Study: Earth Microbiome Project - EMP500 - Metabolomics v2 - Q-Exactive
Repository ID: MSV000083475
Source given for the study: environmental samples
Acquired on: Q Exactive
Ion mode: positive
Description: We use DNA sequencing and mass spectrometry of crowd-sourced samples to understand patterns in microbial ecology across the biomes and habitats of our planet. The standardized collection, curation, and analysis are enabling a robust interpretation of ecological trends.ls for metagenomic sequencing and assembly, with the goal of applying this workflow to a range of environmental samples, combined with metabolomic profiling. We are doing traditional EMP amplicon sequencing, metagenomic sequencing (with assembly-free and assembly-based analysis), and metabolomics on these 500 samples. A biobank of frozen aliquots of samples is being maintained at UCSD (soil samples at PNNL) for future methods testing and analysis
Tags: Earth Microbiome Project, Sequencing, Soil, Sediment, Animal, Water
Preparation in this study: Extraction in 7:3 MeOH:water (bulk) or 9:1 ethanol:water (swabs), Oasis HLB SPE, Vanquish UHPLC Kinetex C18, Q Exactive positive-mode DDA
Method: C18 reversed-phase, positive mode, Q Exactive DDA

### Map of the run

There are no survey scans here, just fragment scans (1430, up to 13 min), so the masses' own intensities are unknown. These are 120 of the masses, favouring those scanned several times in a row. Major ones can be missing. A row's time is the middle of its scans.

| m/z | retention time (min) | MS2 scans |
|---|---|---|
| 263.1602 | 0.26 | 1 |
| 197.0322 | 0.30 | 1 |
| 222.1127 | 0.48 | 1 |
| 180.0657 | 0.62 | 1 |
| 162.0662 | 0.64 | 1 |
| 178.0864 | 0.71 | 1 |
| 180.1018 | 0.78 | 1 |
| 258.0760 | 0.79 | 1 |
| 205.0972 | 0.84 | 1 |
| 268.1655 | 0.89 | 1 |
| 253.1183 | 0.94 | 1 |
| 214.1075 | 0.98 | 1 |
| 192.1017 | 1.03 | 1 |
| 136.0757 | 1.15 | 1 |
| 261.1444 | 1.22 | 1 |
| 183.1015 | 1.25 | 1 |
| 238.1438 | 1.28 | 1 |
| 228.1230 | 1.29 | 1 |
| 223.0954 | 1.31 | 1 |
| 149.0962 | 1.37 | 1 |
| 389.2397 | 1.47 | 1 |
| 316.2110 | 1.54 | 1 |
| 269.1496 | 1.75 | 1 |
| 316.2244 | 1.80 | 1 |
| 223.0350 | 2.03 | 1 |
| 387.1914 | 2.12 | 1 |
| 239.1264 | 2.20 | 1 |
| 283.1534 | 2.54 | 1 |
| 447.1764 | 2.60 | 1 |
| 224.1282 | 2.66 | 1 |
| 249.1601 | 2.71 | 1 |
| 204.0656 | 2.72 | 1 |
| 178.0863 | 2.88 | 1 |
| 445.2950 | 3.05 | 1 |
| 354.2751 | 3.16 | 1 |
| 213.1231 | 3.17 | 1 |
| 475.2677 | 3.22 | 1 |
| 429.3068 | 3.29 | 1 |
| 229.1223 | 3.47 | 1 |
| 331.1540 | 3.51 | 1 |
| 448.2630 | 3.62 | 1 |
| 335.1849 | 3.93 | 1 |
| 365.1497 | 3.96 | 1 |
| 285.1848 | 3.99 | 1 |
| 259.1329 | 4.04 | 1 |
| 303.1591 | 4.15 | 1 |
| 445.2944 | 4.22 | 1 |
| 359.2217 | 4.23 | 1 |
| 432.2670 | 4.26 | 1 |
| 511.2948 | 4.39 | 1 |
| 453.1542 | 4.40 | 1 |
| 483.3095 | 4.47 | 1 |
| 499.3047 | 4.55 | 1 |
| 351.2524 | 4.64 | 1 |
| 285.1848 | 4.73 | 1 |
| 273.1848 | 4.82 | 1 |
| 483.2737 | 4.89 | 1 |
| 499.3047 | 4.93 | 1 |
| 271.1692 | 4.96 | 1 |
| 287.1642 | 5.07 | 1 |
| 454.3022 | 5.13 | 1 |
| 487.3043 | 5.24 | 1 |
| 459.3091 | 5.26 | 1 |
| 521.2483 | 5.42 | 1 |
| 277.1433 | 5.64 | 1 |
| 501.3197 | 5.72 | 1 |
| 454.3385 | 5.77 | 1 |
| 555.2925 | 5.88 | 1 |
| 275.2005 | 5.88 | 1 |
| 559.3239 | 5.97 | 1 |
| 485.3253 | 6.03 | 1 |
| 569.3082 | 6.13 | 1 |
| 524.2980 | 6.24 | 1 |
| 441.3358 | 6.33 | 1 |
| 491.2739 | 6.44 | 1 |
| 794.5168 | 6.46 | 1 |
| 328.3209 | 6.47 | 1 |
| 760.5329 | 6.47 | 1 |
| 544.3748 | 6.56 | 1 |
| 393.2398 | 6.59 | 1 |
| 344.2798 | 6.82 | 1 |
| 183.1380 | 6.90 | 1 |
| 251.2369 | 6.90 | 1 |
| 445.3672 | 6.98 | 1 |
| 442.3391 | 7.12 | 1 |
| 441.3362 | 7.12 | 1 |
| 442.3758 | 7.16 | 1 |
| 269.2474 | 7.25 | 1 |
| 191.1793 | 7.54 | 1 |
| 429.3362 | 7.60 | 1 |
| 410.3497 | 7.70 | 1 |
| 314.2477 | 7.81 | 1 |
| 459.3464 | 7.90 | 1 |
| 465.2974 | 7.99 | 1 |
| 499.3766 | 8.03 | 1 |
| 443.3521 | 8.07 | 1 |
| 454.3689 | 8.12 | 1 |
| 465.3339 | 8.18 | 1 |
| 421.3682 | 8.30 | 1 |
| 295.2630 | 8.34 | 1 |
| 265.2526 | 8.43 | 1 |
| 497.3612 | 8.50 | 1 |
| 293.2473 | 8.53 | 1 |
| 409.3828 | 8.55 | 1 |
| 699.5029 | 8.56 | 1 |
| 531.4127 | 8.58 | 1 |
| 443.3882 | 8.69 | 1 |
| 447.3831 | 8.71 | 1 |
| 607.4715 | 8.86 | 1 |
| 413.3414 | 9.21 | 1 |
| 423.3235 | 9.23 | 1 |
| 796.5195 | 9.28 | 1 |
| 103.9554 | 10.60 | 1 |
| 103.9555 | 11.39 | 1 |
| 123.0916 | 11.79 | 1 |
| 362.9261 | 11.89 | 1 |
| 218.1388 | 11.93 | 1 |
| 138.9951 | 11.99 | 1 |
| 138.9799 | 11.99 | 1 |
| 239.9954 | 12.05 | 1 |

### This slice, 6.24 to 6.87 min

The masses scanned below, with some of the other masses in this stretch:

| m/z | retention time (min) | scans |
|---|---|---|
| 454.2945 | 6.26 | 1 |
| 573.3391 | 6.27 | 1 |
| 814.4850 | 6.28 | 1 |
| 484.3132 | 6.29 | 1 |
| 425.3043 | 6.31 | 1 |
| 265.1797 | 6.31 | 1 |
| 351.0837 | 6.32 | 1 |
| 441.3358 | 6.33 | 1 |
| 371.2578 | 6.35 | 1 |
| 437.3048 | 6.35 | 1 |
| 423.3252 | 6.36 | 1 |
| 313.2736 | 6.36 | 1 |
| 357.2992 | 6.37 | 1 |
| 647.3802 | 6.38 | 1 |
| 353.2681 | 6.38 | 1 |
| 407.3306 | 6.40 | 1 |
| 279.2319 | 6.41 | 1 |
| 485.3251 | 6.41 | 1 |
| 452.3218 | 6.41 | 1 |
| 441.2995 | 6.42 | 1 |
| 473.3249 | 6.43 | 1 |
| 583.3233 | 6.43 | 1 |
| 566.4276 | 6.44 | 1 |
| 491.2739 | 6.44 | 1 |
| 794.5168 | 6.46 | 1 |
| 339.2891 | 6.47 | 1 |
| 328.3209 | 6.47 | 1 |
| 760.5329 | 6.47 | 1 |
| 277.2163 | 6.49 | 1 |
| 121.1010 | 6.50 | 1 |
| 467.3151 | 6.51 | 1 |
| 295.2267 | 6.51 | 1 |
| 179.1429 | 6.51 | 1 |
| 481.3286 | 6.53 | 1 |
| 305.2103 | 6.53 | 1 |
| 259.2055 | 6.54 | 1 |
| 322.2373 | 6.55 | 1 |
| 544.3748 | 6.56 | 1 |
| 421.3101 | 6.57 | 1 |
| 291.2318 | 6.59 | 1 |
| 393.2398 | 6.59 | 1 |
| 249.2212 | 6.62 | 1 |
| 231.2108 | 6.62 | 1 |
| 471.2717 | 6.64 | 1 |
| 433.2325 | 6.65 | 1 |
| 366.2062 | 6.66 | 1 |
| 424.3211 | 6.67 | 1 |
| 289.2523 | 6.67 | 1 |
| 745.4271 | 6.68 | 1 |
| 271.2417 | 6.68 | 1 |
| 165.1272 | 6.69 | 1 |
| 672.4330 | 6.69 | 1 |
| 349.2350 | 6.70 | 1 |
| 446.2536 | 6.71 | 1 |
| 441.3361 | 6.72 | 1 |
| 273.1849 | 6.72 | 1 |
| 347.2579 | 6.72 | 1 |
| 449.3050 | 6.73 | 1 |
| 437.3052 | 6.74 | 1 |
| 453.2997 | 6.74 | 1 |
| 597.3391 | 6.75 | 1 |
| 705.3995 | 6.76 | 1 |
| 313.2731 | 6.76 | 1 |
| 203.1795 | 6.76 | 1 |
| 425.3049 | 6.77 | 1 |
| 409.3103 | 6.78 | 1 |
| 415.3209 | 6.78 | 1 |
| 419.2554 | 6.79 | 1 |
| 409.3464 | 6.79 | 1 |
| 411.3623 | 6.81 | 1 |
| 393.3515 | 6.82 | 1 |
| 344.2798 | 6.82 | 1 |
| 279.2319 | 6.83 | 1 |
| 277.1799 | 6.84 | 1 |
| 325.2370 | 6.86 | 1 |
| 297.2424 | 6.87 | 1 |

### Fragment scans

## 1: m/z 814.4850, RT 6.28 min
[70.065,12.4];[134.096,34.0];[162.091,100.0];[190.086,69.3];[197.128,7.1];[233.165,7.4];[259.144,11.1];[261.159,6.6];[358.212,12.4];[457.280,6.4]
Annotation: Fragments with one fitting formula: 134.096 C9H12N+, 70.065 C4H8N+.

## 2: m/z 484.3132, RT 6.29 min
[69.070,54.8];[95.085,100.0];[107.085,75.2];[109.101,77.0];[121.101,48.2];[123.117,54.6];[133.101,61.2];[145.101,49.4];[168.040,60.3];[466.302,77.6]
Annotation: Mass differences fit H2O to 466.302. Tentative formulas, best first: C23H42N5O6+, score 0.53. Top candidate: [M+H]+ of C23H41N5O6. If C23H42N5O6+: assigned product ions: 466.302 C23H40N5O5+, 168.040 C6H6N3O3+, 109.101 C8H13+, 107.085 C8H11+, 95.085 C7H11+, 69.070 C5H9+.

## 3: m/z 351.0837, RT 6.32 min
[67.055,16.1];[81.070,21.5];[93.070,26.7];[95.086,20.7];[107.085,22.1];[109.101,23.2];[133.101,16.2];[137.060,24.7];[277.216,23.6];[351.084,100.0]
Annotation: Ion formula probably C18H16NaO6+.
Assigned peaks: 67.055: C5H7+; 81.070: C6H9+; 93.070: C7H9+; 95.086: C7H11+; 107.085: C8H11+; 137.060: C8H9O2+; 351.084: precursor

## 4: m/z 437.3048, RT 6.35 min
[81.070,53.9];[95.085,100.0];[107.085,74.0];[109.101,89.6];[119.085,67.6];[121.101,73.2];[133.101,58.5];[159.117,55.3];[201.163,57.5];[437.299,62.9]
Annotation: Level 3: related to the [M+H-H2O]+ ion of enoxolone, CC1(C(=O)O)CCC2(C)CCC3(C)C(=CC(=O)C4C5(C)CCC(O)C(C)(C)C5CCC43C)C2C1, with -CH4 (-16.0313 Da). Ion formula C29H41O3+. Treat the relationship as a lead only.
Assigned peaks: 81.070: C6H9+; 95.085: C7H11+; 107.085: C8H11+; 109.101: C8H13+; 119.085: C9H11+; 201.163: C15H21+

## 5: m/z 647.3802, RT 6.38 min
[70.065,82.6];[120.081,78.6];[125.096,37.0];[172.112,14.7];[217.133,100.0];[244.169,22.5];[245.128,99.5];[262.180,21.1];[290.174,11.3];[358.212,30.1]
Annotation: Ion formula probably C37H51N4O6+.
Assigned peaks: 70.065: C4H8N+; 120.081: C8H10N+; 125.096: C8H13O+; 172.112: C12H14N+; 217.133: C13H17N2O+; 244.169: C16H22NO+; 245.128: C14H17N2O2+; 262.180: C16H24NO2+; 290.174: C15H22N4O2+•; 358.212: C20H28N3O3+

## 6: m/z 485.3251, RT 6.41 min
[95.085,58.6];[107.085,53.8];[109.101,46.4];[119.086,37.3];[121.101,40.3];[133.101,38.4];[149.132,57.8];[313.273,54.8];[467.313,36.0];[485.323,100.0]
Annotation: Level 3: related to the [M+H]+ ion of a known compound, COC(=O)C1(C)CCC2(C)CCC3(C)C(=C2C1)CC(=O)C1C2(C)CCC(=O)C(C)(C)C2CCC13C, with +O -CH2 (+1.9793 Da). Likely C30H44O5, observed as [M+H]+. The link is tentative.
Assigned peaks: 95.085: C7H11+; 107.085: C8H11+; 109.101: C8H13+; 119.086: C9H11+; 149.132: C11H17+; 485.323: precursor

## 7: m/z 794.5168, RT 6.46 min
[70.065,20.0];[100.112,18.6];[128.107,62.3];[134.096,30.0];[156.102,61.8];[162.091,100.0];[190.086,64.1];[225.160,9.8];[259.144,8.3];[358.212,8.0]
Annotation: Ion formula probably C43H68N7O7+. Likely class: Carboxylic acids and derivatives.
Assigned peaks: 70.065: C4H8N+; 100.112: C6H14N+; 128.107: C7H14NO+; 134.096: C9H12N+; 156.102: C8H14NO2+; 162.091: C10H12NO+; 190.086: C11H12NO2+; 225.160: C12H21N2O2+; 259.144: C15H19N2O2+; 358.212: C20H28N3O3+

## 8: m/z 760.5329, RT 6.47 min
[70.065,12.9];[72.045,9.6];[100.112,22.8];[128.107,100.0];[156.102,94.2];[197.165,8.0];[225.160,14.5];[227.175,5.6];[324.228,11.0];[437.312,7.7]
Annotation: Fragments with one fitting formula: 156.102 C8H14NO2+, 128.107 C7H14NO+, 100.112 C6H14N+, 72.045 C3H6NO+, 70.065 C4H8N+.

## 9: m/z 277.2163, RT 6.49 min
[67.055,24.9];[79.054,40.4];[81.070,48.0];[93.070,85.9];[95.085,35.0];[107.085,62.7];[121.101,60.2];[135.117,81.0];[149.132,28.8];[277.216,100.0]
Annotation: Ion formula C18H29O2+; adduct and structure open.
Assigned peaks: 67.055: C5H7+; 79.054: C6H7+; 81.070: C6H9+; 93.070: C7H9+; 95.085: C7H11+; 107.085: C8H11+; 149.132: C11H17+; 277.216: precursor

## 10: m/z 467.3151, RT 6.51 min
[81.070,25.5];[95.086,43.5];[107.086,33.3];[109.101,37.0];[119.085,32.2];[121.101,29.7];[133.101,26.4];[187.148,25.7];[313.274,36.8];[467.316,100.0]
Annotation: Level 3: related to the [M+H-H2O]+ ion of enoxolone, CC1(C(=O)O)CCC2(C)CCC3(C)C(=CC(=O)C4C5(C)CCC(O)C(C)(C)C5CCC43C)C2C1, with +O -H2 (+13.9793 Da). That gives C30H43O4+. The formula is firmer than the structure.
Assigned peaks: 81.070: C6H9+; 95.086: C7H11+; 107.086: C8H11+; 109.101: C8H13+; 119.085: C9H11+; 187.148: C14H19+; 467.316: precursor

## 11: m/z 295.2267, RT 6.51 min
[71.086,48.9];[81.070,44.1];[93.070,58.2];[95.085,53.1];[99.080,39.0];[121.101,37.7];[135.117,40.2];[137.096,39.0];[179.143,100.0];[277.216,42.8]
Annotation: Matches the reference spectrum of FA 18:3;O: C18H30O3, ion [M+H]+.
Assigned peaks: 71.086: C5H11+; 81.070: C6H9+; 93.070: C7H9+; 95.085: C7H11+; 99.080: C6H11O+; 137.096: C9H13O+; 179.143: C12H19O+; 277.216: C18H29O2+ loss of H2O

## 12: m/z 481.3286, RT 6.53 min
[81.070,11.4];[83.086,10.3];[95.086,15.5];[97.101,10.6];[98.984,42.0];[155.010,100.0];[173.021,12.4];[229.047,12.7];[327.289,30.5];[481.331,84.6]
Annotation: Tentatively the lipid LPA 21:0 (C24H49O7P, [M+H]+).
Assigned peaks: 81.070: C6H9+; 83.086: C6H11+; 95.086: C7H11+; 97.101: C7H13+; 98.984: H4O4P+; 155.010: C3H8O5P+; 173.021: C3H10O6P+; 229.047: C6H14O7P+; 327.289: C20H39O3+; 481.331: precursor

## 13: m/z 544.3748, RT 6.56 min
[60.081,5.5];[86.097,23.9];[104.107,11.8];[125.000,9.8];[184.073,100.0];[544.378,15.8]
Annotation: Ion formula C29H55NO6P+; adduct and structure open.
Assigned peaks: 60.081: C3H10N+; 86.097: C5H12N+; 104.107: C5H14NO+; 125.000: C2H6O4P+; 184.073: C5H15NO4P+; 544.378: precursor
Ranked candidates for C29H55NO6P [M]+: 11% CC1CC=CCCC=CCCCCCCCCCCCCC(OP(=O)(O)OCC[N+](C)(C)C)CC(=O)O1; 89% none of these

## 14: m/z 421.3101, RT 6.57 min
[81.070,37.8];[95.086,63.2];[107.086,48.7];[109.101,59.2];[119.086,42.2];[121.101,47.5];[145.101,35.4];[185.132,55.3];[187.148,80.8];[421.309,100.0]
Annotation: Ion formula C29H41O2+; adduct and structure open.
Assigned peaks: 81.070: C6H9+; 95.086: C7H11+; 107.086: C8H11+; 109.101: C8H13+; 119.086: C9H11+; 185.132: C14H17+; 187.148: C14H19+; 421.309: precursor

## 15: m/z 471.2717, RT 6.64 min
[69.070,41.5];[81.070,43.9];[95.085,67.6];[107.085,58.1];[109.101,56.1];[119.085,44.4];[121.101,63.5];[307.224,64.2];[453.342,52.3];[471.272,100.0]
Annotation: Ion C26H40NaO6+, likely [M+Na]+ of C26H40O6; structure open.
Assigned peaks: 69.070: C5H9+; 81.070: C6H9+; 95.085: C7H11+; 107.085: C8H11+; 109.101: C8H13+; 119.085: C9H11+; 307.224: C17H32NaO3+; 471.272: precursor

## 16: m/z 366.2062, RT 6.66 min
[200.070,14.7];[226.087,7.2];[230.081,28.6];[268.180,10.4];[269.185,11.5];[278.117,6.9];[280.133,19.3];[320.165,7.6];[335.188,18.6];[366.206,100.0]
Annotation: Ion formula C23H28NO3+; adduct and structure open.
Assigned peaks: 200.070: C12H10NO2+; 226.087: C14H12NO2+; 230.081: C13H12NO3+; 278.117: C18H16NO2+ loss of C5H12O; 280.133: C18H18NO2+ loss of C5H10O; 320.165: C21H22NO2+ loss of C2H6O; 335.188: C22H25NO2+•; 366.206: precursor

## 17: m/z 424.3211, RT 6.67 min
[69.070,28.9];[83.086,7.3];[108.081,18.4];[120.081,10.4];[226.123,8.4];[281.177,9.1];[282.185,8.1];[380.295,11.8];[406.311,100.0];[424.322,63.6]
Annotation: Ion formula C28H42NO2+; adduct and structure open.
Assigned peaks: 69.070: C5H9+; 83.086: C6H11+; 108.081: C7H10N+; 120.081: C8H10N+; 226.123: C15H16NO+; 282.185: C19H24NO+; 380.295: C26H38NO+ loss of C2H4O; 406.311: C28H40NO+ loss of H2O; 424.322: precursor

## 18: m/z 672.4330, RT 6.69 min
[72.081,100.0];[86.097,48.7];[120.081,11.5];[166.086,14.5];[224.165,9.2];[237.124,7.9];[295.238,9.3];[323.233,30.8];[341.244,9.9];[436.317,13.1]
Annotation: Ion C36H58N5O7+, likely [M+H]+ of C36H57N5O7; structure open. Likely class: Peptidomimetics.
Assigned peaks: 72.081: C4H10N+; 86.097: C5H12N+; 120.081: C8H10N+; 166.086: C9H12NO2+; 224.165: C13H22NO2+; 237.124: C12H17N2O3+; 295.238: C17H31N2O2+; 323.233: C18H31N2O3+; 341.244: C18H33N2O4+; 436.317: C24H42N3O4+

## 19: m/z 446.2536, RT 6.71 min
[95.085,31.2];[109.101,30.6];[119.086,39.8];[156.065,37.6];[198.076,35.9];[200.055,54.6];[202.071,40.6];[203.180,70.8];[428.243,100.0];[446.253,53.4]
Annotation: Level 2: C25H35NO6 | [M+H]+ | C1(=O)C(=C(O)C2C(C(C)=CC)C=CC3CC(C)CC(C)C32)C(=O)NC1CC(C)(O)C(=O)O. Belongs to Prenol lipids.
Assigned peaks: 95.085: C7H11+; 109.101: C8H13+; 119.086: C9H11+; 156.065: C7H10NO3+; 198.076: C9H12NO4+; 200.055: C8H10NO5+; 202.071: C8H12NO5+; 203.180: C15H23+; 428.243: C25H34NO5+ loss of H2O; 446.253: precursor

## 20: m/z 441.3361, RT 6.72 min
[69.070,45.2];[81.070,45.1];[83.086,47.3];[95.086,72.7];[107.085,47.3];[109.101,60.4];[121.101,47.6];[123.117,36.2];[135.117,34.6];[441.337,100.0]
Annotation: Ion formula C29H45O3+; adduct and structure open.
Assigned peaks: 69.070: C5H9+; 81.070: C6H9+; 83.086: C6H11+; 95.086: C7H11+; 107.085: C8H11+; 109.101: C8H13+; 441.337: precursor

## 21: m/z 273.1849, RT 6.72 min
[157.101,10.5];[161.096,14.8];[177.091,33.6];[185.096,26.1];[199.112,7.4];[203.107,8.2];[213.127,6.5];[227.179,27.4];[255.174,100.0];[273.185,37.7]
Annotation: Ion formula C18H25O2+; adduct and structure open.
Assigned peaks: 157.101: C12H13+; 161.096: C11H13O+; 177.091: C11H13O2+ loss of C7H12; 185.096: C13H13O+ loss of C5H12O; 199.112: C14H15O+ loss of C4H10O; 203.107: C13H15O2+ loss of C5H10; 213.127: C15H17O+ loss of C3H8O; 227.179: C17H23+ loss of CH2O2; 255.174: C18H23O+ loss of H2O; 273.185: precursor
Ranked candidates: 6% CC1=CC2(O)CCC3C(C)(C)CCCC3(CO)C2=CC1=O as [M+H-H2O]+; 4% Galaxolidone, CC1COC(=O)c2cc3c(cc21)C(C)(C)C(C)C3(C)C as [M+H]+; 90% none of these

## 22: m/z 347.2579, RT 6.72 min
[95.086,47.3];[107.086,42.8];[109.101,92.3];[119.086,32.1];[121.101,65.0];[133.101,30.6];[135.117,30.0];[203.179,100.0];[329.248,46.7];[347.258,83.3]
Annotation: Ion formula C22H35O3+; adduct and structure open.
Assigned peaks: 95.086: C7H11+; 107.086: C8H11+; 109.101: C8H13+; 119.086: C9H11+; 203.179: C15H23+; 329.248: C22H33O2+ loss of H2O; 347.258: precursor

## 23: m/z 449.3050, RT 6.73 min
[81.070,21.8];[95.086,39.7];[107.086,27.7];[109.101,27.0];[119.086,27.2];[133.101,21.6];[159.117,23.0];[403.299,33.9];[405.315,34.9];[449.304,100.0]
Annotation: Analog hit: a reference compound | CC(C)=CC1CC(C2CCC3(C)C4=CCC5C(C)(C)C(O)CCC5(C)C4CC(C=O)=C23)C(O)O1 | [M+H-2H2O]+ | delta +15.9949 | +O. Ion formula C30H41O3+. Treat the relationship as a lead only.
Assigned peaks: 81.070: C6H9+; 95.086: C7H11+; 107.086: C8H11+; 109.101: C8H13+; 119.086: C9H11+; 403.299: C29H39O+ loss of CH2O2; 405.315: C29H41O+ loss of CO2; 449.304: precursor

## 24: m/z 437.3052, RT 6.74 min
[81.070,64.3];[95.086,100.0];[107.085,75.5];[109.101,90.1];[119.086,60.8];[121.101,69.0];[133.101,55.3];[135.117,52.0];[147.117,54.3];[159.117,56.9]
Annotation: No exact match. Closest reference: enoxolone, CC1(C(=O)O)CCC2(C)CCC3(C)C(=CC(=O)C4C5(C)CCC(O)C(C)(C)C5CCC43C)C2C1 ([M+H-H2O]+ 453.3363), shifted by -16.0313 (-CH4). That gives C29H41O3+. The scaffold is a hypothesis.
Assigned peaks: 81.070: C6H9+; 95.086: C7H11+; 107.085: C8H11+; 109.101: C8H13+; 119.086: C9H11+

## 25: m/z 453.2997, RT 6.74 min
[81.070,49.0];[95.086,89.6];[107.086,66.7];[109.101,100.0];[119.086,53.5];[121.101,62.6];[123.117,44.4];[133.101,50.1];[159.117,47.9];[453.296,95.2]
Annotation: Level 3: related to the [M+H]+ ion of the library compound, CC1(C(=O)O)CCC2(C)CCC3(C)C(=C2C1)CC(=O)C1C2(C)CCC(=O)C(C)(C)C2CCC13C, with -CH4 (-16.0313 Da). Formula C29H40O4, [M+H]+. The scaffold is a hypothesis.
Assigned peaks: 81.070: C6H9+; 95.086: C7H11+; 107.086: C8H11+; 109.101: C8H13+; 119.086: C9H11+; 453.296: precursor

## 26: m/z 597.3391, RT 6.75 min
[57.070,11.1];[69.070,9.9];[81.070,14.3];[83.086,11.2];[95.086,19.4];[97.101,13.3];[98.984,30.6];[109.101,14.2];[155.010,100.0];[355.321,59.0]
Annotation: Tentatively the lipid LPI 19:0 (C28H55O12P, [M+H-H2O]+).
Assigned peaks: 57.070: C4H9+; 69.070: C5H9+; 81.070: C6H9+; 83.086: C6H11+; 95.086: C7H11+; 97.101: C7H13+; 98.984: H4O4P+; 109.101: C8H13+; 155.010: C3H8O5P+; 355.321: C22H43O3+

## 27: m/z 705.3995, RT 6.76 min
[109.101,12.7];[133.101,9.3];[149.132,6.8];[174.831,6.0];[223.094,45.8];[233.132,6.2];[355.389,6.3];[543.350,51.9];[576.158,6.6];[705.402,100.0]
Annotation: Fragments with one fitting formula: 149.132 C11H17+, 109.101 C8H13+.

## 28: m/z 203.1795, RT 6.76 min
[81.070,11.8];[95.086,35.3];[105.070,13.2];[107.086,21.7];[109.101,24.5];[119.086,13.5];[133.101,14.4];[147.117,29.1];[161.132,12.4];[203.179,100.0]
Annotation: Ion formula C15H23+; adduct and structure open.
Assigned peaks: 81.070: C6H9+; 95.086: C7H11+; 105.070: C8H9+ loss of C7H14; 107.086: C8H11+ loss of C7H12; 109.101: C8H13+ loss of C7H10; 119.086: C9H11+ loss of C6H12; 203.179: precursor

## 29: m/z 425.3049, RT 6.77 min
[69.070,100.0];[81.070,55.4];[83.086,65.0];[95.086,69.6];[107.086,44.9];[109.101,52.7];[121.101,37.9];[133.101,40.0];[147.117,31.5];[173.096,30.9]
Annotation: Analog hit: Ergosterol peroxide | CC(C)C(C)C=CC(C)C1CCC2C1(C)CCC1C23C=CC2(CC(O)CCC12C)OO3 | [M+H]+ | delta -4.0313 | -H4. Formula C28H40O3, [M+H]+. Suggests four fewer hydrogens (two more double bonds or rings). The scaffold is a hypothesis.
Assigned peaks: 69.070: C5H9+; 81.070: C6H9+; 83.086: C6H11+; 95.086: C7H11+; 107.086: C8H11+; 109.101: C8H13+; 173.096: C12H13O+

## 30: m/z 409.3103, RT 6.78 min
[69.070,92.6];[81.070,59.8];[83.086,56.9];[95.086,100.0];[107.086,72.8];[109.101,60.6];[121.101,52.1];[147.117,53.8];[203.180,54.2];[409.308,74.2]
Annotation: Ion formula C28H41O2+; adduct and structure open. Likely class: Steroids and steroid derivatives.
Assigned peaks: 69.070: C5H9+; 81.070: C6H9+; 83.086: C6H11+; 95.086: C7H11+; 107.086: C8H11+; 109.101: C8H13+; 203.180: C15H23+; 409.308: precursor

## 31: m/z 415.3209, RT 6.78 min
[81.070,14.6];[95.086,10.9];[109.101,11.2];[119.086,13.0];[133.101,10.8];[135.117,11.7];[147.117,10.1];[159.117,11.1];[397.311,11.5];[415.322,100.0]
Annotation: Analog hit: 24-oxocholesterol (LMST01010133) | CC(C)C(=O)CCC(C)C1CCC2C3CC=C4CC(O)CCC4(C)C3CCC12C | [M+H-H2O]+ | delta +31.9898 | +O2. That gives C27H43O3+. Most simply two more oxygens, position undetermined. Treat the relationship as a lead only.
Assigned peaks: 81.070: C6H9+; 95.086: C7H11+; 109.101: C8H13+; 119.086: C9H11+; 397.311: C27H41O2+ loss of H2O; 415.322: precursor

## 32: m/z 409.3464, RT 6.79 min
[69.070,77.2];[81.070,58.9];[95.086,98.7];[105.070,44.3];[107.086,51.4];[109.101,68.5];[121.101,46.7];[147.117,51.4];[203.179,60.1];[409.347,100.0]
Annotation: Ion formula C29H45O+; adduct and structure open.
Assigned peaks: 69.070: C5H9+; 81.070: C6H9+; 95.086: C7H11+; 105.070: C8H9+; 107.086: C8H11+; 109.101: C8H13+; 203.179: C15H23+; 409.347: precursor

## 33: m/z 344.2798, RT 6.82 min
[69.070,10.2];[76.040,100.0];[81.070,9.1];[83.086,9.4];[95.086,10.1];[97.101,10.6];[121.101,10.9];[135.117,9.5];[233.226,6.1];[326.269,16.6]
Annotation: Ion formula C19H38NO4+; adduct and structure open. Likely class: Carboxylic acids and derivatives.
Assigned peaks: 69.070: C5H9+; 76.040: C2H6NO2+; 81.070: C6H9+; 83.086: C6H11+; 95.086: C7H11+; 97.101: C7H13+; 233.226: C17H29+; 326.269: C19H36NO3+ loss of H2O

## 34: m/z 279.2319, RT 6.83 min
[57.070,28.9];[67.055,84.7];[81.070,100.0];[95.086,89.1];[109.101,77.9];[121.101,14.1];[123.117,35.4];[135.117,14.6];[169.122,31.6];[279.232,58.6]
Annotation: Ion formula C18H31O2+; adduct and structure open. Likely class: Fatty Acyls.
Assigned peaks: 57.070: C4H9+; 67.055: C5H7+; 81.070: C6H9+; 95.086: C7H11+; 109.101: C8H13+; 169.122: C10H17O2+; 279.232: precursor

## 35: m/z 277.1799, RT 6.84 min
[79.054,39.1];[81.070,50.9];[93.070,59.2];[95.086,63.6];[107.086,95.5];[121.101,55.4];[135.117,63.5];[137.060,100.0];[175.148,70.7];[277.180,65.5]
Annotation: Ion formula C17H25O3+; adduct and structure open.
Assigned peaks: 79.054: C6H7+; 81.070: C6H9+; 93.070: C7H9+; 95.086: C7H11+; 107.086: C8H11+; 137.060: C8H9O2+; 175.148: C13H19+; 277.180: precursor

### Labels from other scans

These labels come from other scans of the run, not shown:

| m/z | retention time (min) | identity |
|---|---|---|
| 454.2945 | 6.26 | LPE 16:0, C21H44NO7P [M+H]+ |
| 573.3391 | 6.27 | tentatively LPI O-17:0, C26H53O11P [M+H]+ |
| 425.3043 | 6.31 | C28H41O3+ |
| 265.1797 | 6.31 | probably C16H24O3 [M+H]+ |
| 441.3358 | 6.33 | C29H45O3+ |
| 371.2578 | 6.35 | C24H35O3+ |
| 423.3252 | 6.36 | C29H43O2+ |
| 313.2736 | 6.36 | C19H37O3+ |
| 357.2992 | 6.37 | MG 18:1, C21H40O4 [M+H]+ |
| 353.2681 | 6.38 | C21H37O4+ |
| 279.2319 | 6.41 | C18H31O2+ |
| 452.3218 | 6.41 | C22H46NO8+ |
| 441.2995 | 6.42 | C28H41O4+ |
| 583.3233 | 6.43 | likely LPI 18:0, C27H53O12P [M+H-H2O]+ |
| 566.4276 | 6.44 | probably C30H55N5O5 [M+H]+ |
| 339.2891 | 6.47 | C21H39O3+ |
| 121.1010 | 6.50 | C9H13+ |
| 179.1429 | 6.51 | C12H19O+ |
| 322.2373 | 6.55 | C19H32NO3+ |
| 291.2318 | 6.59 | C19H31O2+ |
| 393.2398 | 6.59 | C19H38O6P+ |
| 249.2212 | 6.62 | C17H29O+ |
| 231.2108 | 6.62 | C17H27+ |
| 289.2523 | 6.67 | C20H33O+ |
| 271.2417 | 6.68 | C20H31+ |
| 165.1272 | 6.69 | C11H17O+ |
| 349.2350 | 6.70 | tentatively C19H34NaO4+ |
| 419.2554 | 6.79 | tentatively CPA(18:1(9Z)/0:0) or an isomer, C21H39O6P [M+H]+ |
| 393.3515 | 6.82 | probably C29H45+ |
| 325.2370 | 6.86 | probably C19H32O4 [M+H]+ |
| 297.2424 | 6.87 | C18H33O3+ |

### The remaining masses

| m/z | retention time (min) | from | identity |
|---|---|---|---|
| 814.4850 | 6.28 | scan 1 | not assigned |
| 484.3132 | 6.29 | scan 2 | not assigned |
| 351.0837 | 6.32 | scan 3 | tentatively C18H16NaO6+ |
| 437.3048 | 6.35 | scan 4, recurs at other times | C29H41O3+ (perhaps background, or a peak's tail) |
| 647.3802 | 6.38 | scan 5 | tentatively C37H51N4O6+ |
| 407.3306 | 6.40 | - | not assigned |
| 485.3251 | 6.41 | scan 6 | probably C30H44O5 [M+H]+ |
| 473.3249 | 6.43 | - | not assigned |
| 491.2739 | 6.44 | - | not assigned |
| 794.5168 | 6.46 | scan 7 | tentatively C43H68N7O7+ |
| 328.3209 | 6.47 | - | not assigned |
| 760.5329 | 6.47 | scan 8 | not assigned |
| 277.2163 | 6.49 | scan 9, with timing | probably [M+H-H2O]+ of the molecule that gives 295.2267 (putatively FA 18:3;O) |
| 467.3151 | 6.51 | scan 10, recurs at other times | C30H43O4+ (perhaps background, or a peak's tail) |
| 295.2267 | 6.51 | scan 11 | putatively FA 18:3;O, C18H30O3 [M+H]+ |
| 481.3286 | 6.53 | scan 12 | tentatively LPA 21:0, C24H49O7P [M+H]+ |
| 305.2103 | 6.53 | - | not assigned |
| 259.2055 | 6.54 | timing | probably [M+H-2H2O]+ of the molecule that gives 295.2267 (putatively FA 18:3;O) |
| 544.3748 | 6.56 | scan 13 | C29H55NO6P+ |
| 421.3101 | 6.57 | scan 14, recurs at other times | C29H41O2+ (perhaps background, or a peak's tail) |
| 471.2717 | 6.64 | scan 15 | probably C26H40O6 [M+Na]+ |
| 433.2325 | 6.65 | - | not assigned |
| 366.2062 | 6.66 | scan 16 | C23H28NO3+ |
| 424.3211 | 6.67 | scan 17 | C28H42NO2+ |
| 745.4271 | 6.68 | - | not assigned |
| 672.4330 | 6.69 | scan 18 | probably C36H57N5O7 [M+H]+ |
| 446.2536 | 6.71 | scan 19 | putatively CC=C(C)C1C=CC2CC(C)CC(C)C2C1C(O)=C1C(=O)NC(CC(C)(O)C(=O)O)C1=O, C25H35NO6 [M+H]+ |
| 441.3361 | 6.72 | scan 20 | C29H45O3+ |
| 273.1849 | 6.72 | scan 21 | C18H25O2+ |
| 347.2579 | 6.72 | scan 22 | C22H35O3+ |
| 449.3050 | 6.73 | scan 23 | C30H41O3+ |
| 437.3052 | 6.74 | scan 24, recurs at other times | C29H41O3+ (perhaps background, or a peak's tail) |
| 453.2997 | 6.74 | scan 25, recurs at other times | probably C29H40O4 [M+H]+ (perhaps background, or a peak's tail) |
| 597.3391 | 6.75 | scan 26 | tentatively LPI 19:0, C28H55O12P [M+H-H2O]+ |
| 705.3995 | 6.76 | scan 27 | not assigned |
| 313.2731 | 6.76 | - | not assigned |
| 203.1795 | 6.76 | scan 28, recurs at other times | C15H23+ (perhaps background, or a peak's tail) |
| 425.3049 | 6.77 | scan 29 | probably C28H40O3 [M+H]+ |
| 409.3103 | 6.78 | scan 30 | C28H41O2+ |
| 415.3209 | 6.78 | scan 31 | C27H43O3+ |
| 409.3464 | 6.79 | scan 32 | C29H45O+ |
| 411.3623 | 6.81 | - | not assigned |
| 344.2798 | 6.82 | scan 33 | C19H38NO4+ |
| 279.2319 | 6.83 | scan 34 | C18H31O2+ |
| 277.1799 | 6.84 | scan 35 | C17H25O3+ |

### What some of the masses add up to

- At 6.51 min, 3 masses probably come from one molecule, putatively FA 18:3;O (C18H30O3): 295.2267 [M+H]+, 277.2163 [M+H-H2O]+ and 259.2055 [M+H-2H2O]+.